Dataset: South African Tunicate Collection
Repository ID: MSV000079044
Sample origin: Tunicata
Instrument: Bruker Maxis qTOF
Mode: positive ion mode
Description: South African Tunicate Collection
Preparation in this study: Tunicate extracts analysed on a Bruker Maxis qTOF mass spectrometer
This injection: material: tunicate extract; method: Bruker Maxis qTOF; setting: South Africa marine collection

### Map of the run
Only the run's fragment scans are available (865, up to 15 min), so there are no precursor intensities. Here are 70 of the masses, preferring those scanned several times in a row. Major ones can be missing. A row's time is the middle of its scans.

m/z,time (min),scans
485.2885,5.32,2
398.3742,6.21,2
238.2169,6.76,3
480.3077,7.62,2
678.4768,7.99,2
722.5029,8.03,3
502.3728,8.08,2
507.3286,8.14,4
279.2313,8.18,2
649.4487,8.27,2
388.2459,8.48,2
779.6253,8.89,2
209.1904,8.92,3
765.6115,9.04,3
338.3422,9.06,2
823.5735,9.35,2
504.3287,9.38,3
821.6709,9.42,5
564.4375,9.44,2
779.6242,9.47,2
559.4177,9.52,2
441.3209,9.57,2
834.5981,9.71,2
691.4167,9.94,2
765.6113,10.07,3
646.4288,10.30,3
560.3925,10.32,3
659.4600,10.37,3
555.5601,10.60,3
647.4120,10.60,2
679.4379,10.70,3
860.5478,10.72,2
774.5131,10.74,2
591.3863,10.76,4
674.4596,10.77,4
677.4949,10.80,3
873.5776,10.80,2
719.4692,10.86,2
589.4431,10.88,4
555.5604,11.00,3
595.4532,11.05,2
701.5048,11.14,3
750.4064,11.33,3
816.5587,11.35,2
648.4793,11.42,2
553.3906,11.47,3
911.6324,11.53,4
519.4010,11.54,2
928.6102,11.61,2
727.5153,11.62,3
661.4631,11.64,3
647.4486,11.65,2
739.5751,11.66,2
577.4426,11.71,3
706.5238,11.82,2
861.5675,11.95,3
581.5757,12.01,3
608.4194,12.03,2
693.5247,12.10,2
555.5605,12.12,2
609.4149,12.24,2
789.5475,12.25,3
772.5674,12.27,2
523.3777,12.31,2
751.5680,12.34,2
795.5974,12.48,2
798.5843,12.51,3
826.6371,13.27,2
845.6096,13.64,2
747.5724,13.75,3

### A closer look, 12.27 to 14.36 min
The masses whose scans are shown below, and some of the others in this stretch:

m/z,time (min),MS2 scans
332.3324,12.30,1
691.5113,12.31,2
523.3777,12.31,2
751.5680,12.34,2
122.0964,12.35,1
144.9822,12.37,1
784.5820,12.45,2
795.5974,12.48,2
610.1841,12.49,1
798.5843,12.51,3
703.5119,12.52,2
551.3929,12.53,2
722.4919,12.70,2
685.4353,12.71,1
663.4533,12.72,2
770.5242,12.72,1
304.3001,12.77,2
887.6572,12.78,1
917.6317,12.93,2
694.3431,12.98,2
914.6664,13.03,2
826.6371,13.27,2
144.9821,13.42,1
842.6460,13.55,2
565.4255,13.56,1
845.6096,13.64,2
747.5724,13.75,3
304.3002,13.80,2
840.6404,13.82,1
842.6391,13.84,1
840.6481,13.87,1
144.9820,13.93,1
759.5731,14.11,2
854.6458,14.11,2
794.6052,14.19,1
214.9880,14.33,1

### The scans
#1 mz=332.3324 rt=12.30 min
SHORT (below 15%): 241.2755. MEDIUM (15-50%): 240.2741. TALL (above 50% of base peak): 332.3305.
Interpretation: Ion formula C23H42N+; adduct and structure open.

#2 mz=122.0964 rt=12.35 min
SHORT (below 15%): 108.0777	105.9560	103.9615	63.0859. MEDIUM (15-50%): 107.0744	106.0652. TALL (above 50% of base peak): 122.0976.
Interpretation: Likely formula C8H11N ([M+H]+, ion C8H12N+). This scan alone may not settle the call.
Assigned peaks:
  106.0652 C7H8N+ (CH4 lost)
  122.0976 C8H12N+ (precursor)
Ranked candidates for C8H11N [M+H]+:
  2,4,6-Trimethylpyridine, Cc1cc(C)nc(C)c1 (23%)
  5-Ethyl-2-methylpyridine, CCc1ccc(C)nc1 (3%)
  2,3,6-trimethylpyridine, Cc1ccc(C)c(C)n1 (3%)
  something else (71%)

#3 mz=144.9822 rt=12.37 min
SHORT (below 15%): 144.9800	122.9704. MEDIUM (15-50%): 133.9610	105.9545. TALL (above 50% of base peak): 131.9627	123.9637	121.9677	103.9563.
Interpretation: Likely inorganic or metal-containing ion.

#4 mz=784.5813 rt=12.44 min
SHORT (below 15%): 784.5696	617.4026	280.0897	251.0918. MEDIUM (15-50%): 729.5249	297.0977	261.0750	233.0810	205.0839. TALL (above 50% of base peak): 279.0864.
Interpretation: Tentative composition C44H83NO8P+. This scan alone may not settle the call.

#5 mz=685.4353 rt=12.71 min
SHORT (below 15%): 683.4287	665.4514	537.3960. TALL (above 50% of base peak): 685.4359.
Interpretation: Ion formula C42H63NaO4P+; adduct and structure open. Another ion of the same compound would help confirm this.

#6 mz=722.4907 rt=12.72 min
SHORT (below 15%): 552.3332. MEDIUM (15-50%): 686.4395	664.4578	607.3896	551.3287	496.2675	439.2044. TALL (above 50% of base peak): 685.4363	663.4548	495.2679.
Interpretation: No annotation.

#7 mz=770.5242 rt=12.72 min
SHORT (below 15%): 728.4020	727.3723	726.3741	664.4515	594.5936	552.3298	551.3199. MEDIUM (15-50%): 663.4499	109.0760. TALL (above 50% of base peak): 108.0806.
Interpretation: Small ions: 109.0760 C6H9N2+, 108.0806 C7H10N+.

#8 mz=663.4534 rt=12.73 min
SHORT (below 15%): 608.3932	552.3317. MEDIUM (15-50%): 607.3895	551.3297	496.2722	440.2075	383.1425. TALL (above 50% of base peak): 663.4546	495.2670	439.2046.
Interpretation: Tris(2,4-di-tert-butylphenyl)phosphate, C42H63O4P, [M+H]+, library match (level 2). SMILES c1(C(C)(C)C)ccc(OP(=O)(Oc2ccc(C(C)(C)C)cc2C(C)(C)C)Oc2ccc(C(C)(C)C)cc2C(C)(C)C)c(C(C)(C)C)c1. (Organic acids and derivatives / Organic phosphoric acids and derivatives).
Assigned peaks:
  383.1425 C22H24O4P+
  439.2046 C26H32O4P+
  495.2670 C30H40O4P+ (C12H24 lost)
  551.3297 C34H48O4P+ (C8H16 lost)
  607.3895 C38H56O4P+ (C4H8 lost)
  663.4546 C42H64O4P+ (precursor)

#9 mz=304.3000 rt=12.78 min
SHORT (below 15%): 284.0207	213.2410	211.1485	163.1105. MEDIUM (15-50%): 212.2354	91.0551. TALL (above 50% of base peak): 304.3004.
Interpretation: Ion formula C21H38N+; adduct and structure open. This scan alone may not settle the call.

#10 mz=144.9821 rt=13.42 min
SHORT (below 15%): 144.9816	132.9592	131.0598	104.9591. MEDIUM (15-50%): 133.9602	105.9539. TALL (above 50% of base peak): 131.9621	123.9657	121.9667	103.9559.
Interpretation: Likely inorganic or metal-containing ion.

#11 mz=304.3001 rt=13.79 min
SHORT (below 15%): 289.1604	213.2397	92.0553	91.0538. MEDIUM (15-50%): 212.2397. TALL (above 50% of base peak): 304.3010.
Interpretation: Ion formula C21H38N+; adduct and structure open. This scan alone may not settle the call.

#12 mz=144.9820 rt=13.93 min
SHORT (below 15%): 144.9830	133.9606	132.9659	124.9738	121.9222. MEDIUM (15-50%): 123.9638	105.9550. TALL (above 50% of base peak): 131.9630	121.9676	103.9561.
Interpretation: Likely inorganic or metal-containing ion.

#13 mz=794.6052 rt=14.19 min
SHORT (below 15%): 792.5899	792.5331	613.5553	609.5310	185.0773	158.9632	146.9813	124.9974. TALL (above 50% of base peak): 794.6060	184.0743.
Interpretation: Likely formula C46H84NO7P ([M+H]+, ion C46H85NO7P+). Likely class: Glycerophospholipids.
Assigned peaks:
  184.0743 C5H15NO4P+
  613.5553 C41H73O3+ (C5H12NO4P lost)
  794.6060 C46H85NO7P+ (precursor)

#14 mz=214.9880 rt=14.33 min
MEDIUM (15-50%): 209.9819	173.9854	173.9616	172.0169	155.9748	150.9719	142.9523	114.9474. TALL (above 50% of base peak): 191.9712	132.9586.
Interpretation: Likely inorganic or metal-containing ion.

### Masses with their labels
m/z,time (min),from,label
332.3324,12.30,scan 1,probably C23H42N+
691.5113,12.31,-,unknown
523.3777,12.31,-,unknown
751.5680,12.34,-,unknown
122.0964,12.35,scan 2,probably C8H11N [M+H]+
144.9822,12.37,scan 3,probably an inorganic or metal-containing ion
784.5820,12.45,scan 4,tentatively C44H83NO8P+
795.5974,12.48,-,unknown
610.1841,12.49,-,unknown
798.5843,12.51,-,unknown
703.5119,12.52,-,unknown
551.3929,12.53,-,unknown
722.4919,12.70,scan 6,unknown
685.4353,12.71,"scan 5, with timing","probably [M+Na]+ of the molecule that gives 663.4533 (putatively Tris(2,4-di-tert-butylphenyl)phosphate), usually a lab contaminant"
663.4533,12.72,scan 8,"putatively Tris(2,4-di-tert-butylphenyl)phosphate, C42H63O4P [M+H]+, usually a lab contaminant"
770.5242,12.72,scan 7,unknown
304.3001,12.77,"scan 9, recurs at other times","probably C21H38N+ (perhaps background, or a peak's tail)"
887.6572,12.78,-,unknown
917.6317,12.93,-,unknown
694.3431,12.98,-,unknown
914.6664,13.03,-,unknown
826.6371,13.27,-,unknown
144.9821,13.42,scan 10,probably an inorganic or metal-containing ion
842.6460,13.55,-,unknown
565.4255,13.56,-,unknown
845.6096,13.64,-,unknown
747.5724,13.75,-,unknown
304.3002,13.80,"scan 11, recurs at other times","probably C21H38N+ (perhaps background, or a peak's tail)"
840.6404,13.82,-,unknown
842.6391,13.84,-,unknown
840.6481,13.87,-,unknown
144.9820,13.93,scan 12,probably an inorganic or metal-containing ion
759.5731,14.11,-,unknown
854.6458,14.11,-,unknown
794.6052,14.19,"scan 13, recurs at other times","probably C46H84NO7P [M+H]+ (perhaps background, or a peak's tail)"
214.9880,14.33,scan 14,probably an inorganic or metal-containing ion

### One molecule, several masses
- At 12.72 min, 2 masses probably come from one molecule, putatively Tris(2,4-di-tert-butylphenyl)phosphate (C42H63O4P), usually a lab contaminant: 663.4533 [M+H]+ and 685.4353 [M+Na]+.